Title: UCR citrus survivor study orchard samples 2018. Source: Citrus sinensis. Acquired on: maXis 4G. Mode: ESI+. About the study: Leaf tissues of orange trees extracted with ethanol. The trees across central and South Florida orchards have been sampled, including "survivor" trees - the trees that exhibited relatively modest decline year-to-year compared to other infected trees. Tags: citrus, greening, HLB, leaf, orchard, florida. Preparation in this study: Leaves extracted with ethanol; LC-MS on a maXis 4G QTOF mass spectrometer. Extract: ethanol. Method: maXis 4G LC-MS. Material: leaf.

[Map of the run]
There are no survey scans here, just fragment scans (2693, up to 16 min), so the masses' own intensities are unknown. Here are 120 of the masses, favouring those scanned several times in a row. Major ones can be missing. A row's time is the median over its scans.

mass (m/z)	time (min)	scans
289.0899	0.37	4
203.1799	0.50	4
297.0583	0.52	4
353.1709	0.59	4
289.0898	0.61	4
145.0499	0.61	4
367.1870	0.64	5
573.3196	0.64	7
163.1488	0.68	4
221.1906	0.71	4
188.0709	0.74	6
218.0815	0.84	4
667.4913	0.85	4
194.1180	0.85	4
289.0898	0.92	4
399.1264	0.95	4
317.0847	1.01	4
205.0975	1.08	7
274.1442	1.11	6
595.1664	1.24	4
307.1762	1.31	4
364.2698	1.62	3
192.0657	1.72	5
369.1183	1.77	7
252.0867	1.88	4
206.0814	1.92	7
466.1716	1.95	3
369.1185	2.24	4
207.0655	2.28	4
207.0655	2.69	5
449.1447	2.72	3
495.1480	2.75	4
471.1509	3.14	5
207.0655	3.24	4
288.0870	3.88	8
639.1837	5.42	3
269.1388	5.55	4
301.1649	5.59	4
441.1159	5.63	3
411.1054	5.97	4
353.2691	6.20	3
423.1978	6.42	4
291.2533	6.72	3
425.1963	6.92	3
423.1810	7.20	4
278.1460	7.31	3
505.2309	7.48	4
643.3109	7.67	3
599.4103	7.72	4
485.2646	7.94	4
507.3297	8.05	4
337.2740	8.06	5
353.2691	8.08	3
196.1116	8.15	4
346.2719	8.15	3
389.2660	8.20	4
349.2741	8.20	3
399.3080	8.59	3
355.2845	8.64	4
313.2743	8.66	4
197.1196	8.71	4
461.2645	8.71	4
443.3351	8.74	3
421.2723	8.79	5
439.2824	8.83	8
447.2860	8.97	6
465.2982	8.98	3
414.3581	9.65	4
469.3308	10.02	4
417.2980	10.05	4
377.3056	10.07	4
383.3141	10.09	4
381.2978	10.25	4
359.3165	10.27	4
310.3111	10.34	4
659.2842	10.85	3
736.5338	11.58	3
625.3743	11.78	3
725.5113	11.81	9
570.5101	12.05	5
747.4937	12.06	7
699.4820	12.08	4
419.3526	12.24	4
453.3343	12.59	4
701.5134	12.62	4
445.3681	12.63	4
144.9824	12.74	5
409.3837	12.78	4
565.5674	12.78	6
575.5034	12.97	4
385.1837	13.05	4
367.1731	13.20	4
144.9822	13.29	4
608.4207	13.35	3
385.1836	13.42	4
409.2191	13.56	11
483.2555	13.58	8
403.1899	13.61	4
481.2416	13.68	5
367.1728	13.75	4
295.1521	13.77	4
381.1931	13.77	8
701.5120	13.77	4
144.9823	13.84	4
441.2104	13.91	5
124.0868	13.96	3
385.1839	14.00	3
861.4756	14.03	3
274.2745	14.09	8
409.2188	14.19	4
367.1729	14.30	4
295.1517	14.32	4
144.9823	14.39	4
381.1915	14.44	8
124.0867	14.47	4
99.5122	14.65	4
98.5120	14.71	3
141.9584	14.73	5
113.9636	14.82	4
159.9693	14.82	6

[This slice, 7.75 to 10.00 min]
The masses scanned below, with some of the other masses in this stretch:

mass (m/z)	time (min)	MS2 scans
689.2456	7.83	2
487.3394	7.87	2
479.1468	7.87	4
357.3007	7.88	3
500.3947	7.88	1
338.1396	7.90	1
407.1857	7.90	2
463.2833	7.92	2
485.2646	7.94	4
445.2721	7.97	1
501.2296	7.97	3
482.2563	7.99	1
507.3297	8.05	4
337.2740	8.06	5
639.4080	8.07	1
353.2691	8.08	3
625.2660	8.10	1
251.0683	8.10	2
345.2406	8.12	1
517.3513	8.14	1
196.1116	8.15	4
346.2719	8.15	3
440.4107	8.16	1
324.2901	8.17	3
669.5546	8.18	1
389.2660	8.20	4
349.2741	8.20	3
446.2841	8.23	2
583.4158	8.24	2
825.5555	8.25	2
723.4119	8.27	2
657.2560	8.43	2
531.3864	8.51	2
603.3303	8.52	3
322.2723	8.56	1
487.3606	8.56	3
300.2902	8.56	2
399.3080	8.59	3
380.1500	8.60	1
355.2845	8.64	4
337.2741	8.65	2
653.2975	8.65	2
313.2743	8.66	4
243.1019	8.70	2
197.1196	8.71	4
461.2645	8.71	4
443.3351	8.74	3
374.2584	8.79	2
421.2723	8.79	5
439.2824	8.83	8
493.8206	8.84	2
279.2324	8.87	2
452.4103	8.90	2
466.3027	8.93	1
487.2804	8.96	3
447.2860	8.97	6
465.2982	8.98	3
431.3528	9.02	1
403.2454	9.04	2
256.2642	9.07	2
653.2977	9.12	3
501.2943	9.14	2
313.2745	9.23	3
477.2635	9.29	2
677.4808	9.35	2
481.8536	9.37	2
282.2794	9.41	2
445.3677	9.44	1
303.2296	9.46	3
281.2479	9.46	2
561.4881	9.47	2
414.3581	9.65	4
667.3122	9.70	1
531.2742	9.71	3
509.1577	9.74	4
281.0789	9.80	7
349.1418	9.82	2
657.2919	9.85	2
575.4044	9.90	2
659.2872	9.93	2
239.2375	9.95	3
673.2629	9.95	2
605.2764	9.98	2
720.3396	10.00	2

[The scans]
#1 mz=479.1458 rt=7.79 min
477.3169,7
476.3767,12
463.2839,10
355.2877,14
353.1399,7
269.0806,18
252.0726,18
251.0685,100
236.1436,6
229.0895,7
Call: Ion formula probably C28H24NaO6+. This scan alone may not settle the call.
Fragment ions:
353.1399 C21H21O5+ (loss of C7H3NaO)
269.0806 C16H13O4+
251.0685 C14H12NaO3+

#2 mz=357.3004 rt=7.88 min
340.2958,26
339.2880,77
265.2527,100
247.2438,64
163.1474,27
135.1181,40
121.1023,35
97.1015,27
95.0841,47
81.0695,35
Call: Composition C21H41O4+; not identified further. This scan alone may not settle the call.

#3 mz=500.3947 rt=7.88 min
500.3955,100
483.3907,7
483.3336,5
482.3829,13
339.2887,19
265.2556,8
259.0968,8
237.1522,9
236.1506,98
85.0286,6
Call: Likely formula C28H53NO6 ([M+H]+, ion C28H54NO6+).

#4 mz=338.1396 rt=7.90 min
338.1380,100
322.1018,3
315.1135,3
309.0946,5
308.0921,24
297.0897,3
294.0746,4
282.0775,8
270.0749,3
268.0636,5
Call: Ion formula probably C20H20NO4+.

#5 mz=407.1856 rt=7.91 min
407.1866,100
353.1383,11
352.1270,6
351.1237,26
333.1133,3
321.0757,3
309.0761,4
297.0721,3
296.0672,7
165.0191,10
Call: Likely formula C25H26O5 ([M+H]+, ion C25H27O5+). Likely class: Flavonoids.
Fragment ions:
407.1866 precursor
353.1383 C21H21O5+ (loss of C4H6)
351.1237 C21H19O5+ (loss of C4H8)
333.1133 C21H17O4+ (loss of C4H10O)
321.0757 C19H13O5+ (loss of C6H14)
309.0761 C18H13O5+ (loss of C7H14)
296.0672 C17H12O5+•
165.0191 C8H5O4+

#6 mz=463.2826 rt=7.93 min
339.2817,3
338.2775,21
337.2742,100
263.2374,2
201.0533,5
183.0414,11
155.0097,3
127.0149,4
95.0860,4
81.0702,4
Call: Tentatively CCCCCC=CCC=CCCCCCCCC(=O)OCC(O)COP(=O)(O)OCC or a related isomer (C23H43O7P, [M+H]+). Likely class: Glycerophospholipids.
Ranked candidates for C23H43O7P [M+H]+:
0.41 CCCCCC=CCC=CCCCCCCCC(=O)OCC(O)COP(=O)(O)OCC
0.05 CCCCCC=CCC=CCCCCCCCC(=O)OC(CO)COP(=O)(O)OCC (in silico)
0.54 something else
Fragment ions:
337.2742 C21H37O3+ (loss of C2H7O4P)
201.0533 C5H14O6P+
183.0414 C5H12O5P+
127.0149 C2H8O4P+
95.0860 C7H11+
81.0702 C6H9+

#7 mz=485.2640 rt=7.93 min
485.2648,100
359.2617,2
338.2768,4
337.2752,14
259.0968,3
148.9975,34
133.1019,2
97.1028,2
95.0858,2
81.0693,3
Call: Elutes with scan 6, and the two masses fit one molecule, C23H43O7P, as [M+H]+ there and [M+Na]+ here. Tentatively CCCCCC=CCC=CCCCCCCCC(=O)OCC(O)COP(=O)(O)OCC or a related isomer (C23H43O7P, [M+Na]+). Likely class: Glycerophospholipids.
Ranked candidates for C23H43O7P [M+Na]+:
0.35 CCCCCC=CCC=CCCCCCCCC(=O)OCC(O)COP(=O)(O)OCC
0.07 CCCCCC=CCC=CCCCCCCCC(=O)OCC(O)COP(=O)(OC)OC (in silico)
0.58 something else
Fragment ions:
485.2648 precursor
337.2752 C21H37O3+ (loss of C2H6NaO4P)
148.9975 C2H7NaO4P+
133.1019 C10H13+
95.0858 C7H11+
81.0693 C6H9+

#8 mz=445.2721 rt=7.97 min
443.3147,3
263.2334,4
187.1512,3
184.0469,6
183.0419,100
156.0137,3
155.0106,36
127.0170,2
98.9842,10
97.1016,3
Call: Ion formula probably C23H42O6P+. Another ion of the same compound would help confirm this.
Fragment ions:
183.0419 C5H12O5P+
155.0106 C3H8O5P+
98.9842 H4O4P+

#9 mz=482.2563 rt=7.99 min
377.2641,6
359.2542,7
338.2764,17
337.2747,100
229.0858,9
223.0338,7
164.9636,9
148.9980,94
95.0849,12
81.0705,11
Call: Low-mass fragments fit 81.0705 C6H9+.

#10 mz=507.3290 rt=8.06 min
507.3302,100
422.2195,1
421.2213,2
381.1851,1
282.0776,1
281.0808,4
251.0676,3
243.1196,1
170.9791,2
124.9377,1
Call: Ion formula probably C27H48NaO7+. Another ion of the same compound would help confirm this.

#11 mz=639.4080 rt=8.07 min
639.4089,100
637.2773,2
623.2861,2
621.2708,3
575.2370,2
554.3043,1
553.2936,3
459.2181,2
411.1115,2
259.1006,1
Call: Ion formula probably C33H60NaO10+. Another ion of the same compound would help confirm this.

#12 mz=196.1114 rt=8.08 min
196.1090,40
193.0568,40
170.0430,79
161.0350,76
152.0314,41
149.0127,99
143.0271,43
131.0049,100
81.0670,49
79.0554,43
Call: Unassigned.

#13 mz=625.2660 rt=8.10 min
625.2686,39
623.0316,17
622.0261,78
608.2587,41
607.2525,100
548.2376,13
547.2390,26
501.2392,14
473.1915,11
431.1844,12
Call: Ion formula probably C35H37N4O7+.

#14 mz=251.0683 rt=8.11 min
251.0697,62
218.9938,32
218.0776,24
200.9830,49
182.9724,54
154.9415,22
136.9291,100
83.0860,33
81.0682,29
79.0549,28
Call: Low-mass fragments fit 83.0860 C6H11+, 79.0549 C6H7+.

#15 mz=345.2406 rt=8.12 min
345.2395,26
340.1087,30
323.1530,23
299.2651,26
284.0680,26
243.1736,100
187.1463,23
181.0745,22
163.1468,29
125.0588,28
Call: Ion formula probably C20H34NaO3+. This scan alone may not settle the call. Much of the strong signal is not assigned to this ion.

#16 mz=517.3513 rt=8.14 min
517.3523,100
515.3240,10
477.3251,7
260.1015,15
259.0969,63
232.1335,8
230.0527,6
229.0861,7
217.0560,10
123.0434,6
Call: Ion formula probably C31H49O6+. This scan alone may not settle the call.
Fragment ions:
517.3523 precursor
259.0969 C15H15O4+
229.0861 C14H13O3+
123.0434 C7H7O2+

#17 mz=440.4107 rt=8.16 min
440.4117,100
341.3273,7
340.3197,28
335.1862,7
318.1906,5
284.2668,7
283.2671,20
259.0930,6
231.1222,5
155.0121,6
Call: Ion formula probably C27H54NO3+.

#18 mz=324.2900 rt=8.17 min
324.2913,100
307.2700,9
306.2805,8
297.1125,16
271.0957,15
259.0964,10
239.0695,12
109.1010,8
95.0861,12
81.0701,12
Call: Composition C20H38NO2+; not identified further. This scan alone may not settle the call.

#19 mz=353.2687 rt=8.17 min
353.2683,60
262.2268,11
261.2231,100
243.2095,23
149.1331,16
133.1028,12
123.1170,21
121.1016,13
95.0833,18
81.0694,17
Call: Composition C21H37O4+; not identified further. This scan alone may not settle the call.

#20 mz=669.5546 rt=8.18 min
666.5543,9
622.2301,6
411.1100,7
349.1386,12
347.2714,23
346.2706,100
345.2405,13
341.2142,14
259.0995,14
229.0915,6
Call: Ion formula probably C40H74N2NaO4+. Another ion of the same compound would help confirm this.
Fragment ions:
346.2706 C20H37NNaO2+
345.2405 C20H34NaO3+

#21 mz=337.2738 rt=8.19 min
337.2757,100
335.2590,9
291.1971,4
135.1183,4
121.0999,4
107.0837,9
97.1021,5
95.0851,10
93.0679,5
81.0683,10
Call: Composition C21H37O3+; not identified further.

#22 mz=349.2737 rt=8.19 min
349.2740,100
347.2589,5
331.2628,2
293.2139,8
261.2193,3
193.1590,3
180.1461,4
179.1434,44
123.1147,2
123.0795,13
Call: Composition C22H37O3+; not identified further. This scan alone may not settle the call.
Ranked candidates for C22H36O3 [M+H]+:
0.15 CCCC=Cc1oc(CCCCCCCCCCC(=O)O)c(C)c1C
0.12 12,15-Epoxy-13,14-dimethyleicosa-10,12,14-trienoic acid, CCCCCc1oc(C=CCCCCCCCCC(=O)O)c(C)c1C
0.73 something else
Fragment ions:
349.2740 precursor
331.2628 C22H35O2+ (loss of H2O)
193.1590 C13H21O+ (loss of C9H16O2)
179.1434 C12H19O+ (loss of C10H18O2)

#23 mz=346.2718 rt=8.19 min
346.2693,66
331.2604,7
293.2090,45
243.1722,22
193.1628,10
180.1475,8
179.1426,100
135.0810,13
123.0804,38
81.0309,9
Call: Low-mass fragments fit 135.0810 C9H11O+, 123.0804 C8H11O+.

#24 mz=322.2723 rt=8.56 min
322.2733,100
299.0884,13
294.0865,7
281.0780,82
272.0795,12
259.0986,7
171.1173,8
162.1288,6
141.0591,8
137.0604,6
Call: Ion formula probably C18H37NNaO2+. Another ion of the same compound would help confirm this.

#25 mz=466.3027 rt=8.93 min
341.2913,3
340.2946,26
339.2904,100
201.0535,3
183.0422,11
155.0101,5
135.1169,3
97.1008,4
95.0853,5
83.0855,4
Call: Ion formula probably C23H46O7P+. What was isolated is the M+1 isotope of that ion.

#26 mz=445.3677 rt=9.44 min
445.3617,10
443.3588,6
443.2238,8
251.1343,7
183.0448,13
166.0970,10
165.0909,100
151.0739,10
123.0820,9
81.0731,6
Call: Likely formula C29H48O3 ([M+H]+, ion C29H49O3+). Likely class: Prenol lipids.
Fragment ions:
165.0909 C10H13O2+

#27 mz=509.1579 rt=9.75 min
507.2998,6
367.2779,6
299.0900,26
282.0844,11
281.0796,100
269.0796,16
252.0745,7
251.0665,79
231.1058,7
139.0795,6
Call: Likely formula C29H26O7 ([M+Na]+, ion C29H26NaO7+). This scan alone may not settle the call.
Fragment ions:
299.0900 C15H16NaO5+
281.0796 C15H14NaO4+
269.0796 C14H14NaO4+

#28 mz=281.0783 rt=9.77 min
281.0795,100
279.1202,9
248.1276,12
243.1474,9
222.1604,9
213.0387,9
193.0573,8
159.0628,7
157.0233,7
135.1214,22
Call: Ion formula probably C15H14NaO4+. This scan alone may not settle the call.

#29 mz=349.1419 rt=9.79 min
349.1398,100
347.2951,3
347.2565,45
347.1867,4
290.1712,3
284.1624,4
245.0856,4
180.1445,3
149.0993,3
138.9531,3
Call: Ion formula probably C20H22NaO4+. This scan alone may not settle the call.

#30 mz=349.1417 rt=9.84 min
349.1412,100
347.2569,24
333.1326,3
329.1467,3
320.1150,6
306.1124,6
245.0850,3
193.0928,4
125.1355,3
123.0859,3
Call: Ion formula probably C20H22NaO4+. This scan alone may not settle the call.

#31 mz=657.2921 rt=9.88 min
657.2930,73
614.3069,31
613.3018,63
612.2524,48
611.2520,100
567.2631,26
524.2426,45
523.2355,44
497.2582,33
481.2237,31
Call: Ion formula probably C36H41N4O8+.
Fragment ions:
657.2930 precursor
613.3018 C35H41N4O6+ (loss of CO2)
567.2631 C35H37NO6+•
524.2426 C33H34NO5+ (loss of C3H7N3O3)
497.2582 C35H33N2O+

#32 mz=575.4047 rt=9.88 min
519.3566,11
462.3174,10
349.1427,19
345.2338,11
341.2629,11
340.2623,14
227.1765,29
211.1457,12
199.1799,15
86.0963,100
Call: Low-mass fragments fit 86.0963 C5H12N+. Possible markers: 86.0963 (leucine or isoleucine immonium).

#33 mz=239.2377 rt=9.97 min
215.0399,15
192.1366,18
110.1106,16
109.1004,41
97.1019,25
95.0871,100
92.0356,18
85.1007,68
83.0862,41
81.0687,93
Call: Composition C16H31O+; not identified further. This scan alone may not settle the call.

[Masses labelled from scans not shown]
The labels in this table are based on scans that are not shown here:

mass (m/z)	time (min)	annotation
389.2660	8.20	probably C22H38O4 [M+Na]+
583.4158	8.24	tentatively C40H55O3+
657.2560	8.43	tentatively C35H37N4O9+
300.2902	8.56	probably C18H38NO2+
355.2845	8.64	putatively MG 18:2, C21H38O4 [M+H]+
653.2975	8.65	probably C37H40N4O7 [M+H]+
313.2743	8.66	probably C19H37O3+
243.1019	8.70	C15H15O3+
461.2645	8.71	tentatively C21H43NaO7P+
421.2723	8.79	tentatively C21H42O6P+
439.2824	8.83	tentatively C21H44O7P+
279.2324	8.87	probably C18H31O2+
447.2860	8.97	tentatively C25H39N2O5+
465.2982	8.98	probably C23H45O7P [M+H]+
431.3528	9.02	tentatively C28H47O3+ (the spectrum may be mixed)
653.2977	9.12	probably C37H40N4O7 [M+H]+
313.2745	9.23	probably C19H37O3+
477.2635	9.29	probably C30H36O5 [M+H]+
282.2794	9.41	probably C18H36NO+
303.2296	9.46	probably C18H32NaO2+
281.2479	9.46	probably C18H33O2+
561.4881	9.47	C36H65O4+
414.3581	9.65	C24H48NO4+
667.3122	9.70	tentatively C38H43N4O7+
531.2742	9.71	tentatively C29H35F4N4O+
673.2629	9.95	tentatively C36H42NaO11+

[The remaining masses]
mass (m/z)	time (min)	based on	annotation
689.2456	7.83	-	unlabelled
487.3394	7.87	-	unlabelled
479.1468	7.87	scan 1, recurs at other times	tentatively C28H24NaO6+ (perhaps background, or a peak's tail)
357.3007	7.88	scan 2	probably C21H41O4+
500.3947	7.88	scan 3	probably C28H53NO6 [M+H]+
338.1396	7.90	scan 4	tentatively C20H20NO4+
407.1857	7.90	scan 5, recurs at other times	probably C25H26O5 [M+H]+ (perhaps background, or a peak's tail)
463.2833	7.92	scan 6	tentatively CCCCCC=CCC=CCCCCCCCC(=O)OCC(O)COP(=O)(O)OCC or an isomer, C23H43O7P [M+H]+
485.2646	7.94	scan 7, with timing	probably [M+Na]+ of the molecule that gives 463.2833 (tentatively CCCCCC=CCC=CCCCCCCCC(=O)OCC(O)COP(=O)(O)OCC or an isomer)
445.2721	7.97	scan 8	tentatively C23H42O6P+
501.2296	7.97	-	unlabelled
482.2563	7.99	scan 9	unlabelled
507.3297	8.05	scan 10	tentatively C27H48NaO7+
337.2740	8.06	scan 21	probably C21H37O3+
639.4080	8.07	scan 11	tentatively C33H60NaO10+
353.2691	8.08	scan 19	probably C21H37O4+
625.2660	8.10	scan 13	tentatively C35H37N4O7+
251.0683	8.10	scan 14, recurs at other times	unlabelled (perhaps background, or a peak's tail)
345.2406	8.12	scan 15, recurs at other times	tentatively C20H34NaO3+ (the spectrum may be mixed) (perhaps background, or a peak's tail)
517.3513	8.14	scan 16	tentatively C31H49O6+
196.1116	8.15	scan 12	unlabelled
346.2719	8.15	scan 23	unlabelled
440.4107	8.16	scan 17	tentatively C27H54NO3+
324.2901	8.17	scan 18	probably C20H38NO2+
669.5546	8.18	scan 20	tentatively C40H74N2NaO4+
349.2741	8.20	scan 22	probably C22H37O3+
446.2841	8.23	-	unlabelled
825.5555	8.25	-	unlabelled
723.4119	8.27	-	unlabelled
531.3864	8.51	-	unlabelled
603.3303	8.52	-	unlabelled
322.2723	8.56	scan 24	tentatively C18H37NNaO2+
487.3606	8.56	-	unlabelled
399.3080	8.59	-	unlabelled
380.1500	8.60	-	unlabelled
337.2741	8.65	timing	probably [M+H-H2O]+ of the molecule that gives 355.2845 (putatively MG 18:2)
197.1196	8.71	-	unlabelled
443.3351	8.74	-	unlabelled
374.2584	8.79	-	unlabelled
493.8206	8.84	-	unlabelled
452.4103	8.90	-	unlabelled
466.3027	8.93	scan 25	perhaps an isotope peak of C23H46O7P+
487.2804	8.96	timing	probably [M+Na]+ of the molecule that gives 465.2982 (C23H45O7P)
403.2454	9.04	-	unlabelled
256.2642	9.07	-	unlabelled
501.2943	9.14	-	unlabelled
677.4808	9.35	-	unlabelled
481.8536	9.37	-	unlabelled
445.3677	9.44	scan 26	probably C29H48O3 [M+H]+
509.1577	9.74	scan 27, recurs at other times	probably C29H26O7 [M+Na]+ (perhaps background, or a peak's tail)
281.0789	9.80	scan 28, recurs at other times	tentatively C15H14NaO4+ (perhaps background, or a peak's tail)
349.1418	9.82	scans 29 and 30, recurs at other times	tentatively C20H22NaO4+ (perhaps background, or a peak's tail)
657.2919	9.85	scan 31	tentatively C36H41N4O8+
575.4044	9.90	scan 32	unlabelled
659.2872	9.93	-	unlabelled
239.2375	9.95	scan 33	probably C16H31O+
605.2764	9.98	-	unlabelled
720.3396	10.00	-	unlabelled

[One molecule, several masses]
- At 7.92 min, 2 masses probably come from one molecule, tentatively CCCCCC=CCC=CCCCCCCCC(=O)OCC(O)COP(=O)(O)OCC or an isomer (C23H43O7P): 463.2833 [M+H]+ and 485.2646 [M+Na]+.
- At 8.64 min, 2 masses probably come from one molecule, putatively MG 18:2 (C21H38O4): 355.2845 [M+H]+ and 337.2741 [M+H-H2O]+.
- At 8.98 min, 2 masses probably come from one molecule, C23H45O7P: 465.2982 [M+H]+ and 487.2804 [M+Na]+.